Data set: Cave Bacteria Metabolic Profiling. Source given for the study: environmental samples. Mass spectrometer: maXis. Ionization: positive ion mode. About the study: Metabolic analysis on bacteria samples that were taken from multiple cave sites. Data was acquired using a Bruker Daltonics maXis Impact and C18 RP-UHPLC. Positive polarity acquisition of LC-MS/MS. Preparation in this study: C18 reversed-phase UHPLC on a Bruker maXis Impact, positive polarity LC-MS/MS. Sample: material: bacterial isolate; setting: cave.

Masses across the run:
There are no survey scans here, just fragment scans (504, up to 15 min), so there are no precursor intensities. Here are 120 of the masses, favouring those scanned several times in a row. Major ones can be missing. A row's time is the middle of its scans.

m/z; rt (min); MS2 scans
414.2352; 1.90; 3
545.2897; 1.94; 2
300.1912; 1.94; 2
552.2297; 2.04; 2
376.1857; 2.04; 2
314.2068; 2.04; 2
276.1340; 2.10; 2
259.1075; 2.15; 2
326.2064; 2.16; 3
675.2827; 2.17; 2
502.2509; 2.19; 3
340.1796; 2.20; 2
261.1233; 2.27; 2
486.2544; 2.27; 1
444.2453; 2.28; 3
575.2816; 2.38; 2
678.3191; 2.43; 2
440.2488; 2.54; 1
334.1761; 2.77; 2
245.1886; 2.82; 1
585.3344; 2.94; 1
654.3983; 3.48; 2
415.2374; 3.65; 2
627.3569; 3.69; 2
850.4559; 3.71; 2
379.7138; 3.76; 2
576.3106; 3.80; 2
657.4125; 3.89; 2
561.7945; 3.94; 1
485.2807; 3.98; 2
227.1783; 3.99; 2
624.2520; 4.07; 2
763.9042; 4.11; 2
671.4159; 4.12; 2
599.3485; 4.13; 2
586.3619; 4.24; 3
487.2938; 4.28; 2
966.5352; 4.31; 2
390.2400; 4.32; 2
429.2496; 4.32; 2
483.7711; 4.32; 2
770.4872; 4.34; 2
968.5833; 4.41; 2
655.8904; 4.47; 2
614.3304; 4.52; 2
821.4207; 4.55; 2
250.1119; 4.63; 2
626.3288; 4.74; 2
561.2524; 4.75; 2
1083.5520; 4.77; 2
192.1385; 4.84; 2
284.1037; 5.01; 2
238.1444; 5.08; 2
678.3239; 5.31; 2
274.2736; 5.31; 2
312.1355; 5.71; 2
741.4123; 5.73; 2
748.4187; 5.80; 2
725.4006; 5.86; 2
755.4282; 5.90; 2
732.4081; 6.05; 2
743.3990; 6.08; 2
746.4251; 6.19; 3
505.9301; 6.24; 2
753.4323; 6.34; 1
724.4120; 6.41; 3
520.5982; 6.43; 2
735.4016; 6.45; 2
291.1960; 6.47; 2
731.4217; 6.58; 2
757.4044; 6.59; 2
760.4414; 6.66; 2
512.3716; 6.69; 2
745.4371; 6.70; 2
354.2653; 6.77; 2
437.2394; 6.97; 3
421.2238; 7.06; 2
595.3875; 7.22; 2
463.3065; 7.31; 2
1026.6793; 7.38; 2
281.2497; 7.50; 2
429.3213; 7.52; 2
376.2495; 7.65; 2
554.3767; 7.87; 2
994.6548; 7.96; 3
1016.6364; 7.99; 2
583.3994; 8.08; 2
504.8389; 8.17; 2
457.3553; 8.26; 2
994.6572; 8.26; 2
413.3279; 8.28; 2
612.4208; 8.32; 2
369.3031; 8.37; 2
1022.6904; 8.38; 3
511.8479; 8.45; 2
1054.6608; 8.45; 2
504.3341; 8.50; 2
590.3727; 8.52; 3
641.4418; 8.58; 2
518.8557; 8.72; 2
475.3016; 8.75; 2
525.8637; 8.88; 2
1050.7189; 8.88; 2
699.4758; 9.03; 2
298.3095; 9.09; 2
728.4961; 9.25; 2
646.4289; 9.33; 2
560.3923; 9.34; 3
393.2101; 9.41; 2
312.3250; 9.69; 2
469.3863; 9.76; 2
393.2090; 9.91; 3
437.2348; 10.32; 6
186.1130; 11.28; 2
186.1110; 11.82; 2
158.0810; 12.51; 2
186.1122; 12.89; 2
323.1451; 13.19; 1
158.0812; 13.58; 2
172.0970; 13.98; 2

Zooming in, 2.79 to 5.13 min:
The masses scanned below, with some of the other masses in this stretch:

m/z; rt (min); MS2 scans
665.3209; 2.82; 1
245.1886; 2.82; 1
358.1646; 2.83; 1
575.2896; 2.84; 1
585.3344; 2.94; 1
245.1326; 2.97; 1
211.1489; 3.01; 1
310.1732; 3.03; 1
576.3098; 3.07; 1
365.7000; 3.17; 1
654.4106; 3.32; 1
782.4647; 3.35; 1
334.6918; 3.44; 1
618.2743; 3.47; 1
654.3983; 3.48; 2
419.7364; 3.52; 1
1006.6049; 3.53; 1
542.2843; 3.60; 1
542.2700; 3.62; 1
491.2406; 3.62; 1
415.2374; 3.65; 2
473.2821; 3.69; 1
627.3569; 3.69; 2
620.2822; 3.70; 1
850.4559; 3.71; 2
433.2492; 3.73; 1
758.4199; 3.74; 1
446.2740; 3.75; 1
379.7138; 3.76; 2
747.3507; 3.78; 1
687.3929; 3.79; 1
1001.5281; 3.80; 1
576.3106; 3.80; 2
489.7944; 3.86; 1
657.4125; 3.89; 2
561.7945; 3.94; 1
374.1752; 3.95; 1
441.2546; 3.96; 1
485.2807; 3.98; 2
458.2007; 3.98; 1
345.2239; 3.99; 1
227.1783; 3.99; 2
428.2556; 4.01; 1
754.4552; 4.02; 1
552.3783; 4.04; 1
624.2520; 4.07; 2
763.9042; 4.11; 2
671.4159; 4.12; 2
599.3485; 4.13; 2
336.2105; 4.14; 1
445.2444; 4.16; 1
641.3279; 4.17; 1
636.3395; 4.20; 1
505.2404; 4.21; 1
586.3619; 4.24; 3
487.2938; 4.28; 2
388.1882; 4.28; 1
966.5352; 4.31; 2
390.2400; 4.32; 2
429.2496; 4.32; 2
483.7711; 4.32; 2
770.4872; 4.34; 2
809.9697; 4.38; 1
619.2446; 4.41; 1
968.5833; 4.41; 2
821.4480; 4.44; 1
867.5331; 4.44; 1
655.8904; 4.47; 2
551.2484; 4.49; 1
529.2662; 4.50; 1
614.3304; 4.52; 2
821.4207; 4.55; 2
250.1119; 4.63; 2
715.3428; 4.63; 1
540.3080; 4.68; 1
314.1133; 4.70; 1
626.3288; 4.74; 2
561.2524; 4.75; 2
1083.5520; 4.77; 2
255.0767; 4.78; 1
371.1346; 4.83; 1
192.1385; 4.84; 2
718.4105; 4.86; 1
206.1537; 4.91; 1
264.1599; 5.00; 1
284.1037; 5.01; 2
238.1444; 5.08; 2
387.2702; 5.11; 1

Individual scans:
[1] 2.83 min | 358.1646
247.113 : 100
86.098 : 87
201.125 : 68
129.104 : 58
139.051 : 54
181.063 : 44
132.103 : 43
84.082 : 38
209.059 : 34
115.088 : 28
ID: Ion formula probably C15H24N3O7+. This scan alone may not settle the call.
Peaks: m/z 209.059 C14H9O2+; m/z 201.125 C9H17N2O3+ loss of C6H7NO4; m/z 139.051 C6H7N2O2+; m/z 132.103 C6H14NO2+; m/z 129.104 C6H13N2O+; m/z 115.088 C5H11N2O+; m/z 86.098 C5H12N+; m/z 84.082 C5H10N+

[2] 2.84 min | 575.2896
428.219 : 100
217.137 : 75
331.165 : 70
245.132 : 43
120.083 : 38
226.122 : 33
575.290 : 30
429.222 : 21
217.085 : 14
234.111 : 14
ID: Ion formula probably C27H39N6O8+. This scan alone may not settle the call.
Peaks: m/z 226.122 C15H16NO+; m/z 120.083 C8H10N+
Structure candidates for C27H38N6O8 [M+H]+, most likely first: NC(=O)CCC(NC(=O)C1CCCN1C(=O)C1CCCN1C(=O)C(N)Cc1ccccc1)C(=O)NC(CO)C(=O)O: 46%; none of these: 54%

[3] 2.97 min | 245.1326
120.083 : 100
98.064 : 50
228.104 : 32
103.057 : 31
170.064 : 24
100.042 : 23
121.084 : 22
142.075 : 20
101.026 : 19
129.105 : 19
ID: No formula scored well. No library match.

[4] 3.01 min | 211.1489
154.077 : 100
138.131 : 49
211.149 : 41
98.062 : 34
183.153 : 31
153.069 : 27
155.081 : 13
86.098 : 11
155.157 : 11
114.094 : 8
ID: Precursor loses CO to 183.153. No formula scored well. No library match.

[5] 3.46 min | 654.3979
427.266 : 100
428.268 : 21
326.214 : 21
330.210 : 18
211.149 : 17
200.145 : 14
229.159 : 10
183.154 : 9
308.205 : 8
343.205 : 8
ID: Ranked ion formulas (unconfirmed): C38H56NO8+ 0.17. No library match.

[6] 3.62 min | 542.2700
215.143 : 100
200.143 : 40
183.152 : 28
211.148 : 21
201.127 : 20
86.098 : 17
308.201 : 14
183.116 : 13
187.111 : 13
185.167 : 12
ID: By mass alone: 86.098 C5H12N+. Often a marker: 86.098 (leucine or isoleucine immonium); isomers are possible. No formula scored well. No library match.

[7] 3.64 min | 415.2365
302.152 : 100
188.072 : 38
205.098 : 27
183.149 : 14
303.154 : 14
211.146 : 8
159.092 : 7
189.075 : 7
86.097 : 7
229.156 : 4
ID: Tentatively CC(C)CC(N)C(=O)N1CCCC1C(=O)NC(Cc1c[nH]c2ccccc12)C(=O)O or a related isomer (C22H30N4O4, [M+H]+). Class: Carboxylic acids and derivatives.
Peaks: m/z 205.098 C11H13N2O2+; m/z 188.072 C11H10NO2+; m/z 183.149 C10H19N2O+; m/z 159.092 C10H11N2+; m/z 86.097 C5H12N+
Structure candidates for C22H30N4O4 [M+H]+, most likely first: CC(C)CC(N)C(=O)N1CCCC1C(=O)NC(Cc1c[nH]c2ccccc12)C(=O)O: 16%; none of these: 84%

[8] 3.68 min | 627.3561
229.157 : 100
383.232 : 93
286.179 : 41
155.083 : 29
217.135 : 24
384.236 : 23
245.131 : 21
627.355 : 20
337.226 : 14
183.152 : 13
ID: C32H47N6O7+; most likely C32H46N6O7 as [M+H]+. No structure assigned. Class: Polypeptides. This scan alone may not settle the call.
Peaks: m/z 627.355 C32H47N6O7+ precursor; m/z 217.135 C13H17N2O+; m/z 155.083 C7H11N2O2+
Structure candidates for C32H46N6O7 [M+H]+, most likely first: Isoleucine, L-prolyl-phenylalanyl-prolylglycyl-prolyl-, CCC(C)C(NC(=O)C1CCCN1C(=O)CNC(=O)C1CCCN1C(=O)C(Cc1ccccc1)NC(=O)C1CCCN1)C(=O)O: 16%; CC(C)CC(NC(=O)C1CCCN1C(=O)CNC(=O)C1CCCN1C(=O)C(N)Cc1ccccc1)C(=O)N1CCCC1C(=O)O (in silico): 4%; none of these: 80%

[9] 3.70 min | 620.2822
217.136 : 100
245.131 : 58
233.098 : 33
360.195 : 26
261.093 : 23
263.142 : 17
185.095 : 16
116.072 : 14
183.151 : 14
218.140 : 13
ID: C29H42N5O8S+; most likely C29H41N5O8S as [M+H]+. No structure assigned. Class: Polypeptides. This scan alone may not settle the call.
Peaks: m/z 217.136 C10H21N2OS+; m/z 185.095 C13H13O+; m/z 183.151 C10H19N2O+; m/z 116.072 C5H10NO2+
Structure candidates for C29H41N5O8S [M+H]+, most likely first: CSCCC(NC(=O)C(N)CCC(=O)O)C(=O)N1CCCC1C(=O)NC(Cc1ccccc1)C(=O)N1CCCC1C(=O)O (in silico): 21%; none of these: 79%

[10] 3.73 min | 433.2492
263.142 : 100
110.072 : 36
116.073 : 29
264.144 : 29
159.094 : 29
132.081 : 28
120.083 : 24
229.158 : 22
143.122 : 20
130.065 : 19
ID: By mass alone: 116.073 C5H10NO2+. No formula scored well. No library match.

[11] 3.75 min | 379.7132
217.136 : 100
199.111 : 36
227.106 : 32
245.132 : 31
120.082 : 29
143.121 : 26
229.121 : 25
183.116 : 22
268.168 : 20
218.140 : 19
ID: No formula scored well. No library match.

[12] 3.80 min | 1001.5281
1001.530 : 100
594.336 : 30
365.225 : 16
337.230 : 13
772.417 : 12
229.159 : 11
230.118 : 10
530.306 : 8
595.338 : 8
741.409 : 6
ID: C47H73N10O14+; most likely C47H72N10O14 as [M+H]+. No structure assigned. This scan alone may not settle the call.
Peaks: m/z 1001.530 C47H73N10O14+ precursor; m/z 229.159 C16H21O+
Structure candidates for C47H72N10O14 [M+H]+, most likely first: CC(C)CC(NC(=O)C(NC(=O)C1CCCN1C(=O)C(CCC(=O)O)NC(=O)C(CCC(N)=O)NC(=O)C(N)Cc1ccc(O)cc1)C(C)C)C(=O)NCC(=O)N1CCCC1C(=O)NC(C(=O)O)C(C)C: 27%; none of these: 73%

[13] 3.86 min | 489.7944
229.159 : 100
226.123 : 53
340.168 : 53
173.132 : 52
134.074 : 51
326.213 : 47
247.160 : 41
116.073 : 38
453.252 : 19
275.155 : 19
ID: No formula scored well. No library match.

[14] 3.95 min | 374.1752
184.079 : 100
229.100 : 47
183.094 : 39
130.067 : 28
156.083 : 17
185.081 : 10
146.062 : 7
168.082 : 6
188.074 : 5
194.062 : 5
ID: C19H24N3O5+; most likely C19H23N3O5 as [M+H]+. No structure assigned. Much of the strong signal is not assigned to this ion.

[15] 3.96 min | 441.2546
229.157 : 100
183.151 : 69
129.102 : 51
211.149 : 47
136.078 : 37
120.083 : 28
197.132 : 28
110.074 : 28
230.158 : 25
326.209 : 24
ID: No formula scored well. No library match.

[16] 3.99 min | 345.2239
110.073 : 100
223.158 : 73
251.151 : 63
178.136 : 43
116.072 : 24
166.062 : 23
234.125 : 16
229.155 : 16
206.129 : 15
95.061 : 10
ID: By mass alone: 116.072 C5H10NO2+, 95.061 C5H7N2+. No formula scored well. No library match.

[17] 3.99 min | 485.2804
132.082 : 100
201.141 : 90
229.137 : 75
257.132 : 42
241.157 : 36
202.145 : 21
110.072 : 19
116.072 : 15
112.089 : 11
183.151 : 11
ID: C26H37N4O5+; most likely C26H36N4O5 as [M+H]+. No structure assigned. This scan alone may not settle the call.
Peaks: m/z 257.132 C20H17+; m/z 201.141 C13H17N2+; m/z 183.151 C10H19N2O+; m/z 132.082 C9H10N+; m/z 116.072 C5H10NO2+; m/z 110.072 C5H8N3+

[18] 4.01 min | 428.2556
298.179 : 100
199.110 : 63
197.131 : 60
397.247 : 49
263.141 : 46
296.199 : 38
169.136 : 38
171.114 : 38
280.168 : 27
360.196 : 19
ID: Precursor loses C5H8 to 360.196. By mass alone: 169.136 C9H17N2O+. Ranked ion formulas (unconfirmed): C24H34N3O4+ 0.19. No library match.

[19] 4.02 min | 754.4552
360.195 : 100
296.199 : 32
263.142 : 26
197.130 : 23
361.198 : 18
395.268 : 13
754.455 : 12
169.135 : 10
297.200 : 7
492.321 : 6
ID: C39H60N7O8+; most likely C39H59N7O8 as [M+H]+. No structure assigned. Class: Polypeptides.
Peaks: m/z 754.455 C39H60N7O8+ precursor; m/z 197.130 C10H17N2O2+; m/z 169.135 C9H17N2O+
Structure candidates for C39H59N7O8 [M+H]+, most likely first: CC(C)C(N)C(=O)N1CCCC1C(=O)NC(C(=O)NC(C(=O)N1CCCC1C(=O)N1CCCC1C(=O)NC(Cc1ccccc1)C(=O)O)C(C)C)C(C)C (in silico): 12%; none of these: 88%

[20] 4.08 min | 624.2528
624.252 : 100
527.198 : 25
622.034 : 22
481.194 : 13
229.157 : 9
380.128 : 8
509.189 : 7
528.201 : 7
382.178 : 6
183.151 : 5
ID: C29H39N5NaO7S+; most likely C29H39N5O7S as [M+Na]+. No structure assigned. This scan alone may not settle the call.
Peaks: m/z 624.252 C29H39N5NaO7S+ precursor; m/z 183.151 C10H19N2O+

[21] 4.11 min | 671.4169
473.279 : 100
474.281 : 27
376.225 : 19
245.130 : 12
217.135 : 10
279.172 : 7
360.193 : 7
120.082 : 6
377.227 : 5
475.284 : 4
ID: Tentatively CC(C)CC(NC(=O)C(Cc1ccccc1)NC(=O)C1CCCN1C(=O)C1CCCN1C(=O)C(NC(=O)C(N)C(C)C)C(C)C)C(=O)O or a related isomer (C35H54N6O7, [M+H]+).
Peaks: m/z 473.279 C25H37N4O5+ loss of C10H18N2O2; m/z 245.130 C14H17N2O2+; m/z 217.135 C13H17N2O+; m/z 120.082 C8H10N+

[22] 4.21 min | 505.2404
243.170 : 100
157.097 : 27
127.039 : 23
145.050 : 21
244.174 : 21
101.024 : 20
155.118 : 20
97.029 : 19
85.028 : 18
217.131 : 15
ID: No formula scored well. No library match.

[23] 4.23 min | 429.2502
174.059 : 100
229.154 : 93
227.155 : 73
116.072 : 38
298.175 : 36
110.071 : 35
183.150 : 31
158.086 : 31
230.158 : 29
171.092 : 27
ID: C23H33N4O4+; most likely C23H32N4O4 as [M+H]+. No structure assigned. This scan alone may not settle the call.
Peaks: m/z 298.175 C14H24N3O4+ loss of C9H9N; m/z 229.154 C11H21N2O3+; m/z 227.155 C15H19N2+; m/z 183.150 C10H19N2O+; m/z 171.092 C11H11N2+; m/z 116.072 C5H10NO2+; m/z 110.071 C5H8N3+

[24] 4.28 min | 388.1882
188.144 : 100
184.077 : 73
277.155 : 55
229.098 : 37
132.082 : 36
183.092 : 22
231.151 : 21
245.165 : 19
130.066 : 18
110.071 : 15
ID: Ranked ion formulas (unconfirmed): C20H26N3O5+ 0.65; C18H31NO6P+ 0.18. The first would be C20H25N3O5 as [M+H]+. If C20H26N3O5+: fragment formulas: 277.155 C15H21N2O3+, 245.165 C15H21N2O+, 231.151 C14H19N2O+, 229.098 C13H13N2O2+, 188.144 C13H18N+, 184.077 C12H10NO+, 183.092 C12H11N2+, 132.082 C9H10N+, 130.066 C9H8N+, 110.071 C5H8N3+. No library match.

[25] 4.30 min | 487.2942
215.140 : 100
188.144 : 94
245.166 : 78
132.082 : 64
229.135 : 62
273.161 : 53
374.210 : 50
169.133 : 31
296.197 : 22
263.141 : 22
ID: C26H39N4O5+; most likely C26H38N4O5 as [M+H]+. No structure assigned.
Peaks: m/z 296.197 C15H26N3O3+ loss of C11H13NO2; m/z 273.161 C16H21N2O2+; m/z 245.166 C15H21N2O+; m/z 229.135 C14H17N2O+; m/z 215.140 C10H19N2O3+; m/z 188.144 C13H18N+; m/z 169.133 C9H17N2O+; m/z 132.082 C9H10N+

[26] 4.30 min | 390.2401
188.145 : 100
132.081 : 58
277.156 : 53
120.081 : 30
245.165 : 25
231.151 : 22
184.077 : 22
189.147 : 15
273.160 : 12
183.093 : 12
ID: Ion formula probably C21H32N3O4+.
Peaks: m/z 273.160 C16H21N2O2+ loss of C5H11NO2; m/z 245.165 C15H21N2O+ loss of C6H11NO3; m/z 231.151 C14H19N2O+ loss of C7H13NO3; m/z 188.145 C13H18N+; m/z 184.077 C12H10NO+; m/z 183.093 C12H11N2+; m/z 132.081 C9H10N+; m/z 120.081 C8H10N+

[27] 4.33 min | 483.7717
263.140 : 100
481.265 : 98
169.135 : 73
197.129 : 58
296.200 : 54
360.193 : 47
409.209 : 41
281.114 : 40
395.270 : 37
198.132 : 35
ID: No formula scored well. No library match.

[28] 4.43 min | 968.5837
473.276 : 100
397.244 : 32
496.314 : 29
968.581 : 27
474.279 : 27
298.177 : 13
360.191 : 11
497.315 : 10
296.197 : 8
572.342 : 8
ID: Tentatively CC(C)CC(NC(=O)C(Cc1ccccc1)NC(=O)C1CCCN1C(=O)C1CCCN1C(=O)C(NC(=O)C(NC(=O)C(NC(=O)C1CCCN1C(=O)C(N)C(C)O)C(C)C)C(C)C)C(C)C)C(=O)O or a related isomer (C49H77N9O11, [M+H]+). Class: Polypeptides.
Structure candidates for C49H77N9O11 [M+H]+, most likely first: CC(C)CC(NC(=O)C(Cc1ccccc1)NC(=O)C1CCCN1C(=O)C1CCCN1C(=O)C(NC(=O)C(NC(=O)C(NC(=O)C1CCCN1C(=O)C(N)C(C)O)C(C)C)C(C)C)C(C)C)C(=O)O: 38%; none of these: 62%

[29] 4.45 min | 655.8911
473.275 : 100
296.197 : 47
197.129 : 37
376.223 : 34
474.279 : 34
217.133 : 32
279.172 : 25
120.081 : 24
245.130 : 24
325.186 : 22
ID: No formula scored well. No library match.

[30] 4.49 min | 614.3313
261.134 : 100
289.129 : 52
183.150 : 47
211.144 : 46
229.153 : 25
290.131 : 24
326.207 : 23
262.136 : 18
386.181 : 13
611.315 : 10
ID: Ion formula probably C30H44N7O7+.
Peaks: m/z 229.153 C11H21N2O3+; m/z 211.144 C11H19N2O2+; m/z 183.150 C10H19N2O+

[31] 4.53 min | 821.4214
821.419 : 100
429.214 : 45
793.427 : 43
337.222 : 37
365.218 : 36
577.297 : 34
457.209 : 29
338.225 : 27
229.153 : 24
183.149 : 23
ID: C41H57N8O10+; most likely C41H56N8O10 as [M+H]+. No structure assigned.
Peaks: m/z 821.419 C41H57N8O10+ precursor; m/z 793.427 C40H57N8O9+ loss of CO; m/z 183.149 C10H19N2O+

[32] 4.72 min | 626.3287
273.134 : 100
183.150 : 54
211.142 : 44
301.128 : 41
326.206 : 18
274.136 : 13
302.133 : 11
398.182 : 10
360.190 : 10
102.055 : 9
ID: C31H44N7O7+; most likely C31H43N7O7 as [M+H]+. No structure assigned.
Peaks: m/z 183.150 C10H19N2O+; m/z 102.055 C4H8NO2+

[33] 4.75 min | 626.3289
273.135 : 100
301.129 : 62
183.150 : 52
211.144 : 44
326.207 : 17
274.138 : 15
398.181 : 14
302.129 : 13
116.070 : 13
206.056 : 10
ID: C31H44N7O7+; most likely C31H43N7O7 as [M+H]+. No structure assigned.
Peaks: m/z 211.144 C11H19N2O2+; m/z 206.056 C9H8N3O3+; m/z 183.150 C10H19N2O+; m/z 116.070 C5H10NO2+

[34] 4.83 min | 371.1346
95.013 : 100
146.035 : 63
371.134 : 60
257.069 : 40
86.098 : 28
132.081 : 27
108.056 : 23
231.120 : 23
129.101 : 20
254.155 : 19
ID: By mass alone: 86.098 C5H12N+. Often a marker: 86.098 (leucine or isoleucine immonium); isomers are possible. Ranked ion formulas (unconfirmed): C18H19N4O5+ 0.23. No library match.

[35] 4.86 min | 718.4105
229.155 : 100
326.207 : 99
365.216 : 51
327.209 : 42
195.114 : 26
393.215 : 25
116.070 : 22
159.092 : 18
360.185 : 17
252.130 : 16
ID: By mass alone: 116.070 C5H10NO2+. No formula scored well. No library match.

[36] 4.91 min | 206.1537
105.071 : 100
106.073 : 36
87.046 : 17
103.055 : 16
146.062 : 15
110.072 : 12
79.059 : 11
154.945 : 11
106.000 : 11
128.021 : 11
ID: Ion formula probably C13H20NO+.
Peaks: m/z 105.071 C8H9+ loss of C5H11NO; m/z 103.055 C8H7+ loss of C5H13NO

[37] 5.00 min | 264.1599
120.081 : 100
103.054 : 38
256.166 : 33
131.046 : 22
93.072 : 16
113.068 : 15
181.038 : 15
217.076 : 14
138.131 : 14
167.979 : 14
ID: C15H22NO3+; most likely C15H21NO3 as [M+H]+. No structure assigned. Much of the strong signal is not assigned to this ion.

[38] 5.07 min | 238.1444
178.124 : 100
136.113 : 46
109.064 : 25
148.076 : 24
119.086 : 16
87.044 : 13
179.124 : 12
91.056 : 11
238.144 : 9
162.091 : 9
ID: Ion formula probably C13H20NO3+.
Peaks: m/z 238.144 C13H20NO3+ precursor; m/z 178.124 C11H16NO+ loss of C2H4O2; m/z 162.091 C10H12NO+ loss of C3H8O2; m/z 148.076 C9H10NO+ loss of C4H10O2; m/z 136.113 C9H14N+ loss of C4H6O3; m/z 119.086 C9H11+ loss of C4H9NO3; m/z 109.064 C7H9O+ loss of C6H11NO2; m/z 91.056 C7H7+ loss of C6H13NO3; m/z 87.044 C4H7O2+ loss of C9H13NO

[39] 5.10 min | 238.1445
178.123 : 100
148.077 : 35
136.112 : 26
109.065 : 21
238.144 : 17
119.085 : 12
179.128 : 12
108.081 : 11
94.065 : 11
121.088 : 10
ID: Ion formula probably C13H20NO3+.
Peaks: m/z 238.144 C13H20NO3+ precursor; m/z 178.123 C11H16NO+ loss of C2H4O2; m/z 148.077 C9H10NO+ loss of C4H10O2; m/z 136.112 C9H14N+ loss of C4H6O3; m/z 119.085 C9H11+ loss of C4H9NO3; m/z 109.065 C7H9O+ loss of C6H11NO2; m/z 108.081 C7H10N+ loss of C6H10O3; m/z 94.065 C6H8N+ loss of C7H12O3

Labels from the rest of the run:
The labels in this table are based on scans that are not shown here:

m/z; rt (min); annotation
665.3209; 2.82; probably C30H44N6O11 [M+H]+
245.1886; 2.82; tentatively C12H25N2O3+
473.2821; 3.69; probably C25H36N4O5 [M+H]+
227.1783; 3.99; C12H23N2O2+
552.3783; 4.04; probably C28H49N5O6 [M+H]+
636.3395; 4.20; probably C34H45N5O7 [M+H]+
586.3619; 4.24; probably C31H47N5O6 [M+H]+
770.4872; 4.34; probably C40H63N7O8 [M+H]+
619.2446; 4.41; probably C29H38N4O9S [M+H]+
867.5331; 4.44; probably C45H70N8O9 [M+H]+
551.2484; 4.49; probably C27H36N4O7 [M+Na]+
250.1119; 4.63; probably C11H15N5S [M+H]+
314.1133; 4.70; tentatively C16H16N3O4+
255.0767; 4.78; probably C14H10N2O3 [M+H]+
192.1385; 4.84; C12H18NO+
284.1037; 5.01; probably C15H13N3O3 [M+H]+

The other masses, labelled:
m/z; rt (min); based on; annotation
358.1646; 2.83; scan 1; tentatively C15H24N3O7+
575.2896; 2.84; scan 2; tentatively C27H39N6O8+
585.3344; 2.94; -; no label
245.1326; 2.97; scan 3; no label
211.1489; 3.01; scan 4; no label
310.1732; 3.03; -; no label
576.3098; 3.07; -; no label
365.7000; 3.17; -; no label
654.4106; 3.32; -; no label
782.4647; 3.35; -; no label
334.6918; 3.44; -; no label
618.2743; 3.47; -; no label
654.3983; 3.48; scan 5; no label
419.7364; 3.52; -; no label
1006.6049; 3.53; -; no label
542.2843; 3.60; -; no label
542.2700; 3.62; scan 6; no label
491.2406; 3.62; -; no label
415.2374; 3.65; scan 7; tentatively CC(C)CC(N)C(=O)N1CCCC1C(=O)NC(Cc1c[nH]c2ccccc12)C(=O)O or an isomer, C22H30N4O4 [M+H]+
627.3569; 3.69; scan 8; probably C32H46N6O7 [M+H]+
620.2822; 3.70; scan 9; probably C29H41N5O8S [M+H]+
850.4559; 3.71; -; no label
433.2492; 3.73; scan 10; no label
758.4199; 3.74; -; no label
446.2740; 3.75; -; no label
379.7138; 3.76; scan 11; no label
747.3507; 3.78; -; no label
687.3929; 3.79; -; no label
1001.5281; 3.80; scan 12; probably C47H72N10O14 [M+H]+
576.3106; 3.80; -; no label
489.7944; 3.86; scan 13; no label
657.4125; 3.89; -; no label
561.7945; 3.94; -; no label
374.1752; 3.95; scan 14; probably C19H23N3O5 [M+H]+ (the spectrum may be mixed)
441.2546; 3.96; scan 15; no label
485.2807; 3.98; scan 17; probably C26H36N4O5 [M+H]+
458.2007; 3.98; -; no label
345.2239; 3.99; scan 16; no label
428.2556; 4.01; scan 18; no label
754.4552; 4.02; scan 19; probably C39H59N7O8 [M+H]+
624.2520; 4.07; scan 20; probably C29H39N5O7S [M+Na]+
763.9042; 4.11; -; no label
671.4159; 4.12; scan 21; tentatively CC(C)CC(NC(=O)C(Cc1ccccc1)NC(=O)C1CCCN1C(=O)C1CCCN1C(=O)C(NC(=O)C(N)C(C)C)C(C)C)C(=O)O or an isomer, C35H54N6O7 [M+H]+
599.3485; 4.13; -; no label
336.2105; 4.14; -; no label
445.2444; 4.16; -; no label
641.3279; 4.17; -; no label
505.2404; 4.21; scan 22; no label
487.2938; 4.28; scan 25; probably C26H38N4O5 [M+H]+
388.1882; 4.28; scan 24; no label
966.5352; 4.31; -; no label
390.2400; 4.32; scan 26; tentatively C21H32N3O4+
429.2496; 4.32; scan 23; probably C23H32N4O4 [M+H]+
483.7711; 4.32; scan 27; no label
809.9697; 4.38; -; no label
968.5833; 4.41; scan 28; tentatively CC(C)CC(NC(=O)C(Cc1ccccc1)NC(=O)C1CCCN1C(=O)C1CCCN1C(=O)C(NC(=O)C(NC(=O)C(NC(=O)C1CCCN1C(=O)C(N)C(C)O)C(C)C)C(C)C)C(C)C)C(=O)O or an isomer, C49H77N9O11 [M+H]+
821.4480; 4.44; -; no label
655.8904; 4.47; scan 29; no label
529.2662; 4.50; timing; probably [M+H]+ of the molecule that gives 551.2484 (C27H36N4O7)
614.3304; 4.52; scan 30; tentatively C30H44N7O7+
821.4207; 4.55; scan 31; probably C41H56N8O10 [M+H]+
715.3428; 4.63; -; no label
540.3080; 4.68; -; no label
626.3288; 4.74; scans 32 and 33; probably C31H43N7O7 [M+H]+
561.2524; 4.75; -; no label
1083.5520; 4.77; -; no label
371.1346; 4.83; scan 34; no label
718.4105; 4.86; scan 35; no label
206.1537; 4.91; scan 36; tentatively C13H20NO+
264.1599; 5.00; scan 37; probably C15H21NO3 [M+H]+ (the spectrum may be mixed)
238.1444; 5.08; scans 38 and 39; tentatively C13H20NO3+
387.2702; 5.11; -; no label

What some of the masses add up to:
- At 4.49 min, 2 masses probably come from one molecule, C27H36N4O7: 551.2484 [M+Na]+ and 529.2662 [M+H]+.